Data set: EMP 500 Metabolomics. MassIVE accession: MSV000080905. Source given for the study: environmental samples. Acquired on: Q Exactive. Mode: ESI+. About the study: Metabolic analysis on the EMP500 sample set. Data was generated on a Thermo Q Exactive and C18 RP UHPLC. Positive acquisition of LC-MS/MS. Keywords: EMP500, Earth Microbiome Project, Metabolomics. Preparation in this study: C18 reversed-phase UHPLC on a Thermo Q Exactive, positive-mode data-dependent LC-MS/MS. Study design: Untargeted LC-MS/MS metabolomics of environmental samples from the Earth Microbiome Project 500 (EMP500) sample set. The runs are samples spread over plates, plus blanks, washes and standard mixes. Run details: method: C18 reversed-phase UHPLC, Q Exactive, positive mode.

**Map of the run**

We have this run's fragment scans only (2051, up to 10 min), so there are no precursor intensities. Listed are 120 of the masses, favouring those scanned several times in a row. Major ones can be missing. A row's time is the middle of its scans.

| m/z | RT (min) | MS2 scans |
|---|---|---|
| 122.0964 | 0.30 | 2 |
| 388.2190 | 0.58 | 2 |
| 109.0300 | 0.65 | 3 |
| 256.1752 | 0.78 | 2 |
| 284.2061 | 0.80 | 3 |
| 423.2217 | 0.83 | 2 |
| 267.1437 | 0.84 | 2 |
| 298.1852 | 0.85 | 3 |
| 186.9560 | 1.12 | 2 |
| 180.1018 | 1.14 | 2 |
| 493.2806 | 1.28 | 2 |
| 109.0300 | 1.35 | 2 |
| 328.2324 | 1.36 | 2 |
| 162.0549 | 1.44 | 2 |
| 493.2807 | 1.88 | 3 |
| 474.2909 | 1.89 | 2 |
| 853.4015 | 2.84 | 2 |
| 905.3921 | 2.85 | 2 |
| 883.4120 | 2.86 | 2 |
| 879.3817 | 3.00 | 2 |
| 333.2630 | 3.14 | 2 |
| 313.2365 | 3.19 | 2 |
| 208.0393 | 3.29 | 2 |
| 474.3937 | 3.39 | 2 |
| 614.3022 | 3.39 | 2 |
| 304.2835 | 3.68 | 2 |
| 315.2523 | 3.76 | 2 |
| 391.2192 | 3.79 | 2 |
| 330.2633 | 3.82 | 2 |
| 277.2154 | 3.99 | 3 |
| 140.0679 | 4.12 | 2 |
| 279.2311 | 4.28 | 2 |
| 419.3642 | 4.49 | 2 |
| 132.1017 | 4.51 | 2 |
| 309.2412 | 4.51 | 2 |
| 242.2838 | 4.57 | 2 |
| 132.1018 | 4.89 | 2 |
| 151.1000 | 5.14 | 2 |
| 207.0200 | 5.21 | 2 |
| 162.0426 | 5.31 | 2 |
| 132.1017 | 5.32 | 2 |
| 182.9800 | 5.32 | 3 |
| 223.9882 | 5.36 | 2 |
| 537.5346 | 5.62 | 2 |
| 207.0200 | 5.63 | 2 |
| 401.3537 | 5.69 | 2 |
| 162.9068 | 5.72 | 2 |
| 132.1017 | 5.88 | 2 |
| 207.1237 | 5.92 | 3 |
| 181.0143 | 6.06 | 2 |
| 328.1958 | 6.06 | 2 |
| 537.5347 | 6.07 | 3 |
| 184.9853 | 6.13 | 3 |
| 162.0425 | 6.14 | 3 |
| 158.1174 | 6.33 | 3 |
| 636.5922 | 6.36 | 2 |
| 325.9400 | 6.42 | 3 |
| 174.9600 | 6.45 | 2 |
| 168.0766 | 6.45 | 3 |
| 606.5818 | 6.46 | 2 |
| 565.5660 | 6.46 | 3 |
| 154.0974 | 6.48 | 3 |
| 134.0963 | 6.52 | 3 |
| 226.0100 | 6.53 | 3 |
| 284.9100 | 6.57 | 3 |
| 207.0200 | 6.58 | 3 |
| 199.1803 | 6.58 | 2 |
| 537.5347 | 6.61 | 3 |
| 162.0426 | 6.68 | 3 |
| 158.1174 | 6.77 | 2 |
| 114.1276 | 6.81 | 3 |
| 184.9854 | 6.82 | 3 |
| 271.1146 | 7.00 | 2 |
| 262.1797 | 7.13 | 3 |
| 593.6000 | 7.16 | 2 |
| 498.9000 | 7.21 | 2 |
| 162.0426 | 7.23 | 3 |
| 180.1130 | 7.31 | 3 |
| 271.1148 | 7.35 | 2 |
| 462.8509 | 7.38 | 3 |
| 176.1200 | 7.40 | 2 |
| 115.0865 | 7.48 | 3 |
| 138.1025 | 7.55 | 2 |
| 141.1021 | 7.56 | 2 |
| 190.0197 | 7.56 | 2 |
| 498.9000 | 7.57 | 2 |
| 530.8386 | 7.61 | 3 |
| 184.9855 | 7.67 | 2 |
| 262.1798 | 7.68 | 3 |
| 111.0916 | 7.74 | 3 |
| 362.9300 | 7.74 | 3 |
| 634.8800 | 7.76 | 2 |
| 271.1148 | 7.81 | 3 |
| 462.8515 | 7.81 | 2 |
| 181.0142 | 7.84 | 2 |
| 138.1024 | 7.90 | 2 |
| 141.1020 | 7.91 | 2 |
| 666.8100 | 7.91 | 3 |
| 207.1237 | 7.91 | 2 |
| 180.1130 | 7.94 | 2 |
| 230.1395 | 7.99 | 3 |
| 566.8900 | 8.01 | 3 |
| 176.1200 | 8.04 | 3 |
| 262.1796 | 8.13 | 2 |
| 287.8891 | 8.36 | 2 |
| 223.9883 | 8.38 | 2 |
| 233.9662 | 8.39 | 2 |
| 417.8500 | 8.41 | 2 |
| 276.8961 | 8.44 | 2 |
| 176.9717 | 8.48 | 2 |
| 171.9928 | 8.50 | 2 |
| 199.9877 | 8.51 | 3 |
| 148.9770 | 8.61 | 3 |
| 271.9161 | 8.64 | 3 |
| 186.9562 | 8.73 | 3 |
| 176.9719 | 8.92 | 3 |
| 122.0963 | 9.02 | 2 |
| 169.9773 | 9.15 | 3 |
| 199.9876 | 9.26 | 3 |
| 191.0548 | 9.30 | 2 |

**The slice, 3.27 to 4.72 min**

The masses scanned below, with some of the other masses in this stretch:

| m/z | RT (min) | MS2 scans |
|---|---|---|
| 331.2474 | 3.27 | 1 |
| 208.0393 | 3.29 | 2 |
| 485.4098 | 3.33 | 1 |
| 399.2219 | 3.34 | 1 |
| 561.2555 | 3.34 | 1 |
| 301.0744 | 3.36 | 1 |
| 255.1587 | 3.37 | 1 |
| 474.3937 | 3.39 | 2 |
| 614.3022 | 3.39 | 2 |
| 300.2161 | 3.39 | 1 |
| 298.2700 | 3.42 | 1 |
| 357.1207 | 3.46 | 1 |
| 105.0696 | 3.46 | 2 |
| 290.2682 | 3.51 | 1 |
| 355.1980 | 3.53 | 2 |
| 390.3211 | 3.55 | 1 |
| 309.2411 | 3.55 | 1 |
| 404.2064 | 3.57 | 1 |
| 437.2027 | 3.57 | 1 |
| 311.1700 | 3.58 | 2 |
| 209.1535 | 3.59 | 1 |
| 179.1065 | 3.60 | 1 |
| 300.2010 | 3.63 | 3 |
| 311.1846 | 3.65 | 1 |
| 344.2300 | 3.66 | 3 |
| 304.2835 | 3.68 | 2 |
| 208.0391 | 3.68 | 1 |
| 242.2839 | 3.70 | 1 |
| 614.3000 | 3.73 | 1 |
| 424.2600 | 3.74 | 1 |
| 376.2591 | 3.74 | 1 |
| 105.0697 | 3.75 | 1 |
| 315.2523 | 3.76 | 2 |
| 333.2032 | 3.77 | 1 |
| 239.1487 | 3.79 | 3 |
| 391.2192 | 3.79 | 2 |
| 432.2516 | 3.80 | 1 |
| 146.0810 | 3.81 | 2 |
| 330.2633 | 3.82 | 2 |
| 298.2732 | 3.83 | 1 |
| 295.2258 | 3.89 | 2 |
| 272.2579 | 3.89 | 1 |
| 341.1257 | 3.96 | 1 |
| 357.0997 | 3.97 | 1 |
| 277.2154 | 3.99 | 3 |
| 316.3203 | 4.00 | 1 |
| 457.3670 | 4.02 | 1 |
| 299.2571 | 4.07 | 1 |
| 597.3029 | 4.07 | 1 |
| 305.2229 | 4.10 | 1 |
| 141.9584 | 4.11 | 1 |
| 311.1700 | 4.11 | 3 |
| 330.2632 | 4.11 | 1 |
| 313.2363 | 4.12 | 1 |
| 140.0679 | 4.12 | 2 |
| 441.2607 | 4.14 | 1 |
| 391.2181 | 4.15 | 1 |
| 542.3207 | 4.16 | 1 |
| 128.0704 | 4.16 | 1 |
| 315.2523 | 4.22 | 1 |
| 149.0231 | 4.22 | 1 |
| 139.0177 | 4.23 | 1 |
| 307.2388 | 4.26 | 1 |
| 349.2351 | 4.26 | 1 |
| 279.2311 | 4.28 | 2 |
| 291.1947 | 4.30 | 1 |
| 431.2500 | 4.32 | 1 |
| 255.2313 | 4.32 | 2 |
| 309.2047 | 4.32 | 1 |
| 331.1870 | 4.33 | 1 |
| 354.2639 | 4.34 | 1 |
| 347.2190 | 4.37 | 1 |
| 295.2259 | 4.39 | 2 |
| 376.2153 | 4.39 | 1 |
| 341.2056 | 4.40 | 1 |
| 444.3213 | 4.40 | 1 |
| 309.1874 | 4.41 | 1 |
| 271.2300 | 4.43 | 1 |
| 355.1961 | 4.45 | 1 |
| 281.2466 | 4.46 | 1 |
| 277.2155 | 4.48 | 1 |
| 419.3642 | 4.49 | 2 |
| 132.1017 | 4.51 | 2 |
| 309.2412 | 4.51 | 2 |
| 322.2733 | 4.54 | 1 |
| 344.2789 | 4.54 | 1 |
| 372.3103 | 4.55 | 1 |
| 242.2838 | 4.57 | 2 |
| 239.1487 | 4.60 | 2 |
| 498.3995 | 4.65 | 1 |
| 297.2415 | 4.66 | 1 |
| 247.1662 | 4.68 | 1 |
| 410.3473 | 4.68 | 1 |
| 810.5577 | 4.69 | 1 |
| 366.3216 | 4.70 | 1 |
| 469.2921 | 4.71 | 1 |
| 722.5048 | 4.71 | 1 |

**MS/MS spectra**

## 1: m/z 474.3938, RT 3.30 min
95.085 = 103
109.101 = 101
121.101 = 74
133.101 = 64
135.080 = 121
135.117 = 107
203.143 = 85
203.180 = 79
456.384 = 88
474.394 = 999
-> Composition C30H52NO3+; not identified further. Confidence 1.00.
Assigned peaks:
  474.394: precursor
  456.384: C30H50NO2+ (H2O lost)
  203.180: C15H23+
  203.143: C14H19O+
  135.117: C10H15+
  135.080: C9H11O+
  133.101: C10H13+
  121.101: C9H13+
  109.101: C8H13+
  95.085: C7H11+

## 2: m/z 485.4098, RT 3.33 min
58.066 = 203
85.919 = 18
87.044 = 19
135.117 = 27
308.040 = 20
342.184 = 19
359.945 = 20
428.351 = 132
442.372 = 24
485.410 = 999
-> Best ion formula, uncertain: C31H53N2O2+. Confidence 0.66.
Assigned peaks:
  485.410: precursor
  428.351: C28H46NO2+ (C3H7N lost)
  135.117: C10H15+
  87.044: C4H7O2+
  58.066: C3H8N+

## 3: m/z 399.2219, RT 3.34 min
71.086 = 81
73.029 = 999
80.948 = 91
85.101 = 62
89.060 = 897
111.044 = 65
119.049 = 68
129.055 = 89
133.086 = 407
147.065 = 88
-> C17H35O10+; most likely C17H34O10 as [M+H]+. No structure assigned. Confidence 0.91.
Ranked candidates for C17H34O10 [M+H]+:
  O=COCCOCCOCCOCCOCCOCCOCCOCCO (in silico) 17%
  O=C(O)CCOCCOCCOCCOCCOCCOCCOCCO 15%
  none of these 68%
Assigned peaks:
  147.065: C6H11O4+
  133.086: C6H13O3+
  129.055: C6H9O3+
  119.049: C8H7O+
  111.044: C6H7O2+
  89.060: C4H9O2+
  85.101: C6H13+
  73.029: C3H5O2+
  71.086: C5H11+

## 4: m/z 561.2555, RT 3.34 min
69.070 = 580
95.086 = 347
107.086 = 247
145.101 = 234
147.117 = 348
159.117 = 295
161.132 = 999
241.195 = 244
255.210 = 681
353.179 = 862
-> Best ion formula, uncertain: C27H45O8S2+. Confidence 0.74. Class: Steroids and steroid derivatives.
Assigned peaks:
  353.179: C19H29O4S+
  255.210: C19H27+
  241.195: C18H25+
  161.132: C12H17+
  159.117: C12H15+
  147.117: C11H15+
  145.101: C11H13+
  107.086: C8H11+
  95.086: C7H11+
  69.070: C5H9+

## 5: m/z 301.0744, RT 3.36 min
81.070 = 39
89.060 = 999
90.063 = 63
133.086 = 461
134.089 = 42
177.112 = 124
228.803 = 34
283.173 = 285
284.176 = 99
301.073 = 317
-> Composition C18H15NaOP+; not identified further. This ion alone may not settle the call. Much of the strong signal is not assigned to this ion.

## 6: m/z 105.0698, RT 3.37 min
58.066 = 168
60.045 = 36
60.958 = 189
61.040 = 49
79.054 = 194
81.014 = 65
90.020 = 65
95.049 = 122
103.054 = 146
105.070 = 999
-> Best ion formula, uncertain: C8H9+. May be an in-source fragment.

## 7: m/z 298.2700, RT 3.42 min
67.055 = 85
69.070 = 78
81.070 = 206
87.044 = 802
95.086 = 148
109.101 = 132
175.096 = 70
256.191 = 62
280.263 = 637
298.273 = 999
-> Small ions: 95.086 C7H11+, 87.044 C4H7O2+, 81.070 C6H9+, 69.070 C5H9+, 67.055 C5H7+.

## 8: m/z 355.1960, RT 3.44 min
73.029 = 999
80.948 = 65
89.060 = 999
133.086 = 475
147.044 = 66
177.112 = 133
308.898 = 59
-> C15H31O9+; most likely C15H30O9 as [M+H]+. No structure assigned. Confidence 0.98. Class: Carboxylic acids and derivatives.
Ranked candidates for C15H30O9 [M+H]+:
  O=COCCOCCOCCOCCOCCOCCOCCO (in silico) 22%
  none of these 78%
Assigned peaks:
  177.112: C8H17O4+
  147.044: C9H7O2+
  133.086: C6H13O3+
  89.060: C4H9O2+
  73.029: C3H5O2+

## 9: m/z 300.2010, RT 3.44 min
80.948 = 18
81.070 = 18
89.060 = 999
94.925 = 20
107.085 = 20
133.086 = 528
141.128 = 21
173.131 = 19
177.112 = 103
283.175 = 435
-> Best structure, with high confidence: Hexaethylene glycol, OCCOCCOCCOCCOCCOCCO (C12H26O7, [M+NH4]+). Confidence 0.94. Class: Organooxygen compounds.
Ranked candidates for C12H26O7 [M+NH4]+:
  Hexaethylene glycol, OCCOCCOCCOCCOCCOCCO 94%
  none of these 6%
Assigned peaks:
  283.175: C12H27O7+ (NH3 lost)
  133.086: C6H13O3+ from *CCOCCOCCO
  89.060: C4H9O2+ from *CCOCCO

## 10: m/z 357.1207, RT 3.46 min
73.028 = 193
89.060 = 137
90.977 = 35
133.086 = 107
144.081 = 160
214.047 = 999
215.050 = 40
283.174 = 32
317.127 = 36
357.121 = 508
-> Small ions: 144.081 C10H10N+, 89.060 C4H9O2+, 73.028 C3H5O2+. Tentative formulas, best first: C15H22N2O6P+ 0.29.

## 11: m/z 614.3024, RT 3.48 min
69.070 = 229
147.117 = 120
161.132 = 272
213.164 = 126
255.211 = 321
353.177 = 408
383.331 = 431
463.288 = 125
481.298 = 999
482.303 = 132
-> C27H52NO10S2+; most likely C27H48O10S2 as [M+NH4]+. No structure assigned. Confidence 0.90. Class: Steroids and steroid derivatives.
Assigned peaks:
  481.298: C23H45O10+
  463.288: C23H43O9+
  255.211: C19H27+
  213.164: C16H21+
  161.132: C12H17+
  147.117: C11H15+
  69.070: C5H9+

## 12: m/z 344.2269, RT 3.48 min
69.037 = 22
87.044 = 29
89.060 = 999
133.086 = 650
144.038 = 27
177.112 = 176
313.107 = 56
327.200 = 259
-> Best structure, with high confidence: heptaethylene glycol, OCCOCCOCCOCCOCCOCCOCCO (C14H30O8, [M+NH4]+). Confidence 0.96. Class: Organooxygen compounds.
Ranked candidates for C14H30O8 [M+NH4]+:
  heptaethylene glycol, OCCOCCOCCOCCOCCOCCOCCO 96%
  none of these 4%
Assigned peaks:
  327.200: C14H31O8+ (NH3 lost)
  177.112: C8H17O4+ from *CCOCCOCCOCCO
  133.086: C6H13O3+ from *CCOCCOCCO
  89.060: C4H9O2+ from *CCOCCO

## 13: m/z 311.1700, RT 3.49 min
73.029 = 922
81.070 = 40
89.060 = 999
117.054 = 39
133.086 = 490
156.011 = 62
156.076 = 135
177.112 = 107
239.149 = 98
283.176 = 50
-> C13H27O8+; most likely C13H26O8 as [M+H]+. No structure assigned. Confidence 0.97. Class: Carboxylic acids and derivatives.
Ranked candidates for C13H26O8 [M+H]+:
  O=COCCOCCOCCOCCOCCOCCO 57%
  O=C(O)CCOCCOCCOCCOCCOCCO 3%
  none of these 40%
Assigned peaks:
  283.176: C12H27O7+ (CO lost)
  239.149: C10H23O6+ (C3H4O2 lost)
  177.112: C8H17O4+
  133.086: C6H13O3+
  89.060: C4H9O2+
  81.070: C6H9+
  73.029: C3H5O2+

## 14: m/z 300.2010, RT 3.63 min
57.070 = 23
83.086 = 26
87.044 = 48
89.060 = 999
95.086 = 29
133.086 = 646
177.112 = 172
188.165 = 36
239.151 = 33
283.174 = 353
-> Best structure, with high confidence: Hexaethylene glycol, OCCOCCOCCOCCOCCOCCO (C12H26O7, [M+NH4]+). Confidence 0.94. Class: Organooxygen compounds.
Ranked candidates for C12H26O7 [M+NH4]+:
  Hexaethylene glycol, OCCOCCOCCOCCOCCOCCO 94%
  none of these 6%
Assigned peaks:
  283.174: C12H27O7+ (NH3 lost)
  133.086: C6H13O3+ from *CCOCCOCCO
  89.060: C4H9O2+ from *CCOCCO
  87.044: C4H7O2+

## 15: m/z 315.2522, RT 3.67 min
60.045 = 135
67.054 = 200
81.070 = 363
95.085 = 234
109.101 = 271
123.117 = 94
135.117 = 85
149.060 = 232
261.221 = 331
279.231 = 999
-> Composition C18H35O4+; not identified further. Confidence 1.00.
Assigned peaks:
  279.231: C18H31O2+ (2 H2O lost)
  261.221: C18H29O+ (3 H2O lost)
  135.117: C10H15+
  123.117: C9H15+
  109.101: C8H13+
  95.085: C7H11+
  81.070: C6H9+
  67.054: C5H7+

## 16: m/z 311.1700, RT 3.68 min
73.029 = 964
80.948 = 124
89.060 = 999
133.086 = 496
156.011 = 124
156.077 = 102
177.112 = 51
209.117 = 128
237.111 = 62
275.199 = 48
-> C13H27O8+; most likely C13H26O8 as [M+H]+. No structure assigned. Confidence 0.95. Class: Carboxylic acids and derivatives.
Ranked candidates for C13H26O8 [M+H]+:
  O=COCCOCCOCCOCCOCCOCCO 56%
  O=C(O)CCOCCOCCOCCOCCOCCO 3%
  none of these 41%
Assigned peaks:
  209.117: C12H17O3+
  177.112: C8H17O4+
  133.086: C6H13O3+
  89.060: C4H9O2+
  73.029: C3H5O2+

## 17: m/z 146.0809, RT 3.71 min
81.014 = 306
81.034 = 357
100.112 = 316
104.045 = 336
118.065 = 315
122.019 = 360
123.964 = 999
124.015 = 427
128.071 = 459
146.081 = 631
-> Best ion formula, uncertain: C6H12NO3+.

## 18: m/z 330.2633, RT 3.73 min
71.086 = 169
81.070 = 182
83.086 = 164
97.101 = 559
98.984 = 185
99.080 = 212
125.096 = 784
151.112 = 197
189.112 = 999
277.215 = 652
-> C18H36NO4+; most likely C18H32O4 as [M+NH4]+. No structure assigned. Confidence 0.97. Class: Fatty Acyls.
Assigned peaks:
  277.215: C18H29O2+ (2 H2O + NH3 lost)
  189.112: C9H17O4+
  151.112: C10H15O+
  125.096: C8H13O+
  99.080: C6H11O+
  97.101: C7H13+
  83.086: C6H11+
  81.070: C6H9+
  71.086: C5H11+

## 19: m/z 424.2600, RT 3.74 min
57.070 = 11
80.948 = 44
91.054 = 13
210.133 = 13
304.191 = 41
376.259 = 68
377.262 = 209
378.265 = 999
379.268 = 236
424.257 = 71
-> Tentative formulas, best first: C23H39NO4P+ 0.33.

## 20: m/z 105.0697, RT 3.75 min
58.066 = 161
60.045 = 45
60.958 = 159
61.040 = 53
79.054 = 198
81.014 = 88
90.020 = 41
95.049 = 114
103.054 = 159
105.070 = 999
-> Best ion formula, uncertain: C8H9+. A better scan would help confirm this.

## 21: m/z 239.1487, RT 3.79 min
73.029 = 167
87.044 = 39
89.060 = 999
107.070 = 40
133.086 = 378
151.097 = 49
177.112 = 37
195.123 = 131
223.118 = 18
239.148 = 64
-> Composition C10H23O6+; not identified further. Confidence 1.00. Class: Organooxygen compounds.
Assigned peaks:
  239.148: precursor
  195.123: C8H19O5+ (C2H4O lost)
  151.097: C6H15O4+ (C4H8O2 lost)
  133.086: C6H13O3+
  89.060: C4H9O2+
  73.029: C3H5O2+

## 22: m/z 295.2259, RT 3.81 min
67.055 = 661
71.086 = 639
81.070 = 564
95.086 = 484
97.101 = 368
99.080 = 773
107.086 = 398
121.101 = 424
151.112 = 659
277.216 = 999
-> Elutes with scan 18, and together they fit one molecule, C18H32O4, as [M+NH4]+ there and [M+H-H2O]+ here. So this ion is probably C18H31O3+.
Assigned peaks:
  277.216: C18H29O2+ (H2O lost)
  151.112: C10H15O+
  121.101: C9H13+
  107.086: C8H11+
  99.080: C6H11O+
  97.101: C7H13+
  95.086: C7H11+
  81.070: C6H9+
  71.086: C5H11+
  67.055: C5H7+

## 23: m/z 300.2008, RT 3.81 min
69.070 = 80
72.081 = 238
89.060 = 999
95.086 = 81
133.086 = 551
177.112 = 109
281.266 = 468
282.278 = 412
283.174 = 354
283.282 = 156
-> Composition C12H30NO7+; not identified further. Confidence 0.99.
Assigned peaks:
  283.174: C12H27O7+ (NH3 lost)
  133.086: C6H13O3+
  95.086: C7H11+
  89.060: C4H9O2+
  69.070: C5H9+

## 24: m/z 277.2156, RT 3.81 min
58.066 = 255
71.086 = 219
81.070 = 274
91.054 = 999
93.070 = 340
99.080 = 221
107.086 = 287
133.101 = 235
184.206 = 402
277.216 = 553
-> Composition C18H29O2+; not identified further. Confidence 1.00.
Assigned peaks:
  277.216: precursor
  133.101: C10H13+
  107.086: C8H11+
  99.080: C6H11O+
  93.070: C7H9+
  91.054: C7H7+
  81.070: C6H9+
  71.086: C5H11+

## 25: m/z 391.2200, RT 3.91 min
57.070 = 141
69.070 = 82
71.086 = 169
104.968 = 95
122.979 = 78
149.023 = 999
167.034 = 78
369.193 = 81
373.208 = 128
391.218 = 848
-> Small ions: 71.086 C5H11+, 69.070 C5H9+, 57.070 C4H9+. Tentative formulas, best first: C19H32N2NaO5+ 0.16; C21H31N2O5+ 0.15. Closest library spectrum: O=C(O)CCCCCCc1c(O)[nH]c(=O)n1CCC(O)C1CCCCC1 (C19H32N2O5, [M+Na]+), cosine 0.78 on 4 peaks; too weak to name it.

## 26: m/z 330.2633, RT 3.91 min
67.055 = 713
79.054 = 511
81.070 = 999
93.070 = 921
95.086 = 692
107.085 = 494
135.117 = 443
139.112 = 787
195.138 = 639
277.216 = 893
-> C18H36NO4+; most likely C18H32O4 as [M+NH4]+. No structure assigned. Confidence 0.98.
Assigned peaks:
  277.216: C18H29O2+ (2 H2O + NH3 lost)
  139.112: C9H15O+
  135.117: C10H15+
  107.085: C8H11+
  95.086: C7H11+
  93.070: C7H9+
  81.070: C6H9+
  79.054: C6H7+
  67.055: C5H7+

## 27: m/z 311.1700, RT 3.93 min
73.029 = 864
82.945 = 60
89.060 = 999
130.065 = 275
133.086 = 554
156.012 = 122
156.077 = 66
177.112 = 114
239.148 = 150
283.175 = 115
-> C13H27O8+; most likely C13H26O8 as [M+H]+. No structure assigned. Confidence 0.96. Class: Carboxylic acids and derivatives.
Ranked candidates for C13H26O8 [M+H]+:
  O=COCCOCCOCCOCCOCCOCCO 57%
  O=C(O)CCOCCOCCOCCOCCOCCO 3%
  none of these 40%
Assigned peaks:
  283.175: C12H27O7+ (CO lost)
  239.148: C10H23O6+ (C3H4O2 lost)
  177.112: C8H17O4+
  133.086: C6H13O3+
  89.060: C4H9O2+
  73.029: C3H5O2+

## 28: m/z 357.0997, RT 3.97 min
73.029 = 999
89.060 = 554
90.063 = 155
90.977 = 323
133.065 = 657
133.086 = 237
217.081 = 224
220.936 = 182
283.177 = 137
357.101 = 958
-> Small ions: 133.086 C6H13O3+, 89.060 C4H9O2+, 73.029 C3H5O2+. Possible markers: 133.086 (polyethylene glycol unit), 89.060 (polyethylene glycol unit).

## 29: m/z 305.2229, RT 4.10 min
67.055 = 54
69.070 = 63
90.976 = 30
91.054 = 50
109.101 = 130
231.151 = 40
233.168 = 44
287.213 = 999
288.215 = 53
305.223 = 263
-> Precursor loses H2O to 287.213. Tentative formulas, best first: C16H34O3P+ 0.75; C18H29N2O2+ 0.16. If right, neutral C16H33O3P, [M+H]+. Under C16H34O3P+: fragment formulas: 109.101 C8H13+, 91.054 C7H7+, 69.070 C5H9+, 67.055 C5H7+.

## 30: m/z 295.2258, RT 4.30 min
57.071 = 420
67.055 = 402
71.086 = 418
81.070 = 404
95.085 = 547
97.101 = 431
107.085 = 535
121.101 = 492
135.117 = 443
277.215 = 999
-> Composition C18H31O3+; not identified further. Confidence 1.00.
Assigned peaks:
  277.215: C18H29O2+ (H2O lost)
  135.117: C10H15+
  121.101: C9H13+
  107.085: C8H11+
  97.101: C7H13+
  95.085: C7H11+
  81.070: C6H9+
  71.086: C5H11+
  67.055: C5H7+
  57.071: C4H9+

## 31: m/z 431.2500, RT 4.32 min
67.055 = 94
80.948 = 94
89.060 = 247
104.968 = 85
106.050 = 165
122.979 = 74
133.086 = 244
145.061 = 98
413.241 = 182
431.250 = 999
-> Precursor loses H2O to 413.241. Small ions: 145.061 C5H9N2O3+, 133.086 C6H13O3+, 106.050 C3H8NO3+, 89.060 C4H9O2+, 67.055 C5H7+. Possible markers: 133.086 (polyethylene glycol unit), 89.060 (polyethylene glycol unit). Tentative formulas, best first: C19H35N4O7+ 0.08.

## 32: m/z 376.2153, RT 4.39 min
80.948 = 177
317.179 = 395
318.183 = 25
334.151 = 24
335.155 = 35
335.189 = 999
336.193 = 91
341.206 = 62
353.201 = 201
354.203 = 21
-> Tentative formulas, best first: C18H34NO5S+ 0.09.

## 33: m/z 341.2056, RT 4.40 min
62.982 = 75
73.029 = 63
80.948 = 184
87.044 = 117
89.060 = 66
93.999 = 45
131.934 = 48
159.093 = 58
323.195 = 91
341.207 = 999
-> Precursor loses H2O to 323.195. Small ions: 89.060 C4H9O2+, 87.044 C4H7O2+, 73.029 C3H5O2+. Possible markers: 89.060 (polyethylene glycol unit).

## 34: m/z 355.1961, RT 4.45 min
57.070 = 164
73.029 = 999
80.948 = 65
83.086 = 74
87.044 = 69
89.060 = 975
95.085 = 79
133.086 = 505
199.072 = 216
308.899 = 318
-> C15H31O9+; most likely C15H30O9 as [M+H]+. No structure assigned. Confidence 0.93. Class: Carboxylic acids and derivatives.
Ranked candidates for C15H30O9 [M+H]+:
  O=COCCOCCOCCOCCOCCOCCOCCO (in silico) 22%
  none of these 78%
Assigned peaks:
  133.086: C6H13O3+
  95.085: C7H11+
  89.060: C4H9O2+
  87.044: C4H7O2+
  83.086: C6H11+
  73.029: C3H5O2+
  57.070: C4H9+

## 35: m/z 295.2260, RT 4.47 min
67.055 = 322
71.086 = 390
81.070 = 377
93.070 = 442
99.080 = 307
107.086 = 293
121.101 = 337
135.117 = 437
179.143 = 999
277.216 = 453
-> C18H31O3+; most likely C18H30O3 as [M+H]+. No structure assigned. Confidence 0.91.
Assigned peaks:
  277.216: C18H29O2+ (H2O lost)
  179.143: C12H19O+
  135.117: C10H15+
  121.101: C9H13+
  107.086: C8H11+
  99.080: C6H11O+
  93.070: C7H9+
  81.070: C6H9+
  71.086: C5H11+
  67.055: C5H7+

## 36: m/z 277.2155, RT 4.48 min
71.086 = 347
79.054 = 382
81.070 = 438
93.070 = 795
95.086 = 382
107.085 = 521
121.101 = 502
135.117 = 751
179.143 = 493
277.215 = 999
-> Composition C18H29O2+; not identified further. Confidence 1.00.
Assigned peaks:
  277.215: precursor
  179.143: C12H19O+ (C6H10O lost)
  135.117: C10H15+
  121.101: C9H13+
  107.085: C8H11+
  95.086: C7H11+
  93.070: C7H9+
  81.070: C6H9+
  79.054: C6H7+
  71.086: C5H11+

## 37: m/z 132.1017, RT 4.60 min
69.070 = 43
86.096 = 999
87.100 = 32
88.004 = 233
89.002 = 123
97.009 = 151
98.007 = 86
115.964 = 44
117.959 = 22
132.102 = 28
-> C6H14NO2+; most likely C6H13NO2 as [M+H]+. No structure assigned. Confidence 1.00. Class: Carboxylic acids and derivatives.
Ranked candidates for C6H13NO2 [M+H]+:
  Leucine, CC(C)CC(N)C(=O)O 13%
  Isoleucine, CCC(C)C(N)C(=O)O 6%
  Norleucine, CCCCC(N)C(=O)O 4%
  none of these 77%
Assigned peaks:
  132.102: precursor
  86.096: C5H12N+ (CH2O2 lost)
  69.070: C5H9+ (CH5NO2 lost)

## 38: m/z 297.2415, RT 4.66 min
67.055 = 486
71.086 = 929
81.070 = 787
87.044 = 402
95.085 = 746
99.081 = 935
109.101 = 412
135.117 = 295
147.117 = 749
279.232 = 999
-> Composition C18H33O3+; not identified further. Confidence 1.00.
Assigned peaks:
  279.232: C18H31O2+ (H2O lost)
  147.117: C11H15+
  135.117: C10H15+
  109.101: C8H13+
  99.081: C6H11O+
  95.085: C7H11+
  87.044: C4H7O2+
  81.070: C6H9+
  71.086: C5H11+
  67.055: C5H7+

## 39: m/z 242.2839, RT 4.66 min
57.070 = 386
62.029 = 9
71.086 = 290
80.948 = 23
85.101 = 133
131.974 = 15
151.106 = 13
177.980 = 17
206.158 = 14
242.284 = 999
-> Composition C16H36N+; not identified further. Confidence 1.00. Class: Organonitrogen compounds.
Assigned peaks:
  242.284: precursor
  85.101: C6H13+
  71.086: C5H11+
  57.070: C4H9+

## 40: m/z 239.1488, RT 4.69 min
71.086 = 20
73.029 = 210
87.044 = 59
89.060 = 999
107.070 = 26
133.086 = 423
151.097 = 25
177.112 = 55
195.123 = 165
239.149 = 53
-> Composition C10H23O6+; not identified further. Confidence 1.00. Class: Organooxygen compounds. May be an in-source fragment.
Assigned peaks:
  239.149: precursor
  195.123: C8H19O5+ (C2H4O lost)
  177.112: C8H17O4+ (C2H6O2 lost)
  133.086: C6H13O3+
  89.060: C4H9O2+
  87.044: C4H7O2+
  73.029: C3H5O2+

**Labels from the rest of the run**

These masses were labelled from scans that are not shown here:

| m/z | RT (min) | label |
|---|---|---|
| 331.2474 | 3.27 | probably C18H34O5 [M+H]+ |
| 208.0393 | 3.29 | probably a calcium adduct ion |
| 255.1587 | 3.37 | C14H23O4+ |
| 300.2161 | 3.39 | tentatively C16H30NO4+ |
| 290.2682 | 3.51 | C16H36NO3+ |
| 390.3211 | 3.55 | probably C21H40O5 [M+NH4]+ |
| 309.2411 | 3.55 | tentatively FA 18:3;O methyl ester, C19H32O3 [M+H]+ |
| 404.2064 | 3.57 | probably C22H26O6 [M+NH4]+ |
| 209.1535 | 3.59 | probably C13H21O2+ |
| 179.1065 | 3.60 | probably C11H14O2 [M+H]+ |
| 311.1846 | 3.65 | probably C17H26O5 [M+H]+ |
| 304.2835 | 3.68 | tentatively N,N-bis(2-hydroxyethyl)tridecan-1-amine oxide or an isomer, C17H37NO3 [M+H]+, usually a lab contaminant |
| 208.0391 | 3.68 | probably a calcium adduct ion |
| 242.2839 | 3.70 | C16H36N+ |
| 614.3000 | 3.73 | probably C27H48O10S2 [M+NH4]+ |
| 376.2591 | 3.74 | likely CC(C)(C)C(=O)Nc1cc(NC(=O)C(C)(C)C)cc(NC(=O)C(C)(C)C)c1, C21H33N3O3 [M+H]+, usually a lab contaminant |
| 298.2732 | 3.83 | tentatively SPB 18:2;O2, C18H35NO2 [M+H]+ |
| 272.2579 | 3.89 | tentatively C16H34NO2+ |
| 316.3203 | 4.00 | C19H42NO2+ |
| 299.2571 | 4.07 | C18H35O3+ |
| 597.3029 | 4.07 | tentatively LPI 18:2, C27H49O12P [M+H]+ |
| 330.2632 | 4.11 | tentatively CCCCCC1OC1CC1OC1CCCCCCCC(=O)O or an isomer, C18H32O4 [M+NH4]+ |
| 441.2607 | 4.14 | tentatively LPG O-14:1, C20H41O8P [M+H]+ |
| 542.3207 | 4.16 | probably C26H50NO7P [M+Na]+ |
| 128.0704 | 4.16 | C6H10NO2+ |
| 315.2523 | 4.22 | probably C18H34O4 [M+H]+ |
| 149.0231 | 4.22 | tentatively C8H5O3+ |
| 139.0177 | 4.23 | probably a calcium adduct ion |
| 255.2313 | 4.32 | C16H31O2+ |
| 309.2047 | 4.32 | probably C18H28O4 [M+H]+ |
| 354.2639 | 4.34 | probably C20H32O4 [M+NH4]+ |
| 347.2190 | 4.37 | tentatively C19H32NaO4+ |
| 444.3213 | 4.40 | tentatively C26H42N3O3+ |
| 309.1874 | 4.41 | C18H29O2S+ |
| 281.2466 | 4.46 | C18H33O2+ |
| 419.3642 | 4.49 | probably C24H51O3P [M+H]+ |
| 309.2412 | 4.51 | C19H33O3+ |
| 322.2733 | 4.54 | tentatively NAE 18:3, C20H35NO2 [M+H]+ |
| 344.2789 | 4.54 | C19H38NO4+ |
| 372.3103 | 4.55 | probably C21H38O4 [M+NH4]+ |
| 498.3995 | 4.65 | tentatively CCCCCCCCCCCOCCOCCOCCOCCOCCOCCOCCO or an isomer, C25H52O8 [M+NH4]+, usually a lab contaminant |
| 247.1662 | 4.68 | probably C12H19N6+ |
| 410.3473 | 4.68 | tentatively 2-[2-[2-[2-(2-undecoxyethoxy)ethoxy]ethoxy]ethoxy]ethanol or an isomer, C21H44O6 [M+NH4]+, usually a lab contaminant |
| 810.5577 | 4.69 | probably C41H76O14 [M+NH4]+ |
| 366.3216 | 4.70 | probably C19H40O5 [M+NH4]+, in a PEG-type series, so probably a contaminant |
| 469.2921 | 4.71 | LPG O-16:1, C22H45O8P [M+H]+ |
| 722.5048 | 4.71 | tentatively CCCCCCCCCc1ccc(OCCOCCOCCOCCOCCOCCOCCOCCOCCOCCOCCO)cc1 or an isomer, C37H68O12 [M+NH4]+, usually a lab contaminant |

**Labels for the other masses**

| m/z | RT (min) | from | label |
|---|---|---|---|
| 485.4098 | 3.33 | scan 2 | tentatively C31H53N2O2+ |
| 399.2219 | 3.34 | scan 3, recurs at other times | probably C17H34O10 [M+H]+ (perhaps background, or a peak's tail) |
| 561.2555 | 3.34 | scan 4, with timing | probably [M+H-2H2O]+ of the molecule that gives 614.3022 (C27H48O10S2) |
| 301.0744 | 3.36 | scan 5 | probably C18H15NaOP+ (the spectrum may be mixed) |
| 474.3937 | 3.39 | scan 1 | C30H52NO3+ |
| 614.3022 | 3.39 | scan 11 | probably C27H48O10S2 [M+NH4]+ |
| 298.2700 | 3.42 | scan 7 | unknown |
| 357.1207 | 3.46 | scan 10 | unknown |
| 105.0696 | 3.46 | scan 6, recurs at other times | tentatively C8H9+ (perhaps background, or a peak's tail) |
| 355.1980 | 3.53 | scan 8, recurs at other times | probably C15H30O9 [M+H]+ (perhaps background, or a peak's tail) |
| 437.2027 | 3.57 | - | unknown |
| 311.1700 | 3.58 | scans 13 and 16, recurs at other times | probably C13H26O8 [M+H]+ (perhaps background, or a peak's tail) |
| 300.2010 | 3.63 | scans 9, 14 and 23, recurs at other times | Hexaethylene glycol, C12H26O7 [M+NH4]+, usually a lab contaminant (perhaps background, or a peak's tail) |
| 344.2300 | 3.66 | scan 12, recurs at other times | heptaethylene glycol, C14H30O8 [M+NH4]+, usually a lab contaminant (perhaps background, or a peak's tail) |
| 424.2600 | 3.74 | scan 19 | unknown |
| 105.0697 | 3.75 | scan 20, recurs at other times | tentatively C8H9+ (perhaps background, or a peak's tail) |
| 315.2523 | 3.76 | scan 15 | C18H35O4+ |
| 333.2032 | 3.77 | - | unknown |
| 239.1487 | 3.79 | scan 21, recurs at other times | C10H23O6+ (perhaps background, or a peak's tail) |
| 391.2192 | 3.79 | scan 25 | unknown |
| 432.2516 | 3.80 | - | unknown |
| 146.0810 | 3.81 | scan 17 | tentatively C6H12NO3+ |
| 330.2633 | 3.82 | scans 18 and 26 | probably C18H32O4 [M+NH4]+ |
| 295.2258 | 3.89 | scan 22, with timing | probably [M+H-H2O]+ of the molecule that gives 330.2633 (C18H32O4) |
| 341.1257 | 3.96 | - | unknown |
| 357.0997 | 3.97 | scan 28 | unknown |
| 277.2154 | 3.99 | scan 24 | C18H29O2+ |
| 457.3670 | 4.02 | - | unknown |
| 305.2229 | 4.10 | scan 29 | unknown |
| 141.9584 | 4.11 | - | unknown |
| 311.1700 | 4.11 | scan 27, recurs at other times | probably C13H26O8 [M+H]+ (perhaps background, or a peak's tail) |
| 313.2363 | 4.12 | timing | probably [M+H]+ of the molecule that gives 330.2632 (tentatively CCCCCC1OC1CC1OC1CCCCCCCC(=O)O or an isomer) |
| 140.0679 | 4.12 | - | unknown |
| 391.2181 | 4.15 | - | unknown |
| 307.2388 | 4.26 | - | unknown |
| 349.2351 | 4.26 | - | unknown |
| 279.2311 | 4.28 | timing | probably [M+H-2H2O]+ of the molecule that gives 315.2523 (C18H34O4) |
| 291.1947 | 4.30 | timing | probably [M+H-H2O]+ of the molecule that gives 309.2047 (C18H28O4) |
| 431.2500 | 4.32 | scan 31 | unknown |
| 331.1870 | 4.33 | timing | probably [M+Na]+ of the molecule that gives 309.2047 (C18H28O4) |
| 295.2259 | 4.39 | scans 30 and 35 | probably C18H30O3 [M+H]+ |
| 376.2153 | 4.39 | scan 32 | unknown |
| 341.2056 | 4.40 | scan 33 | unknown |
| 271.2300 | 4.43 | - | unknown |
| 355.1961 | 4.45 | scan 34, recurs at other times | probably C15H30O9 [M+H]+ (perhaps background, or a peak's tail) |
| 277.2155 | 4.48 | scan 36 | C18H29O2+ |
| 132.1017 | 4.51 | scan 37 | probably C6H13NO2 [M+H]+ |
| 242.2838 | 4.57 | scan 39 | C16H36N+ |
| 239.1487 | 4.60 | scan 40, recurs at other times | C10H23O6+ (perhaps background, or a peak's tail) |
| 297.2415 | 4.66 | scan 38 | C18H33O3+ |

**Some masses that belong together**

- At 3.39 min, 2 masses probably come from one molecule, C27H48O10S2: 614.3022 [M+NH4]+ and 561.2555 [M+H-2H2O]+.
- At 3.82 min, 2 masses probably come from one molecule, C18H32O4: 330.2633 [M+NH4]+ and 295.2258 [M+H-H2O]+.
- At 4.11 min, 2 masses probably come from one molecule, tentatively CCCCCC1OC1CC1OC1CCCCCCCC(=O)O or an isomer (C18H32O4): 330.2632 [M+NH4]+ and 313.2363 [M+H]+.
- At 4.22 min, 2 masses probably come from one molecule, C18H34O4: 315.2523 [M+H]+ and 279.2311 [M+H-2H2O]+.
- At 4.32 min, 3 masses probably come from one molecule, C18H28O4: 309.2047 [M+H]+, 331.1870 [M+Na]+ and 291.1947 [M+H-H2O]+.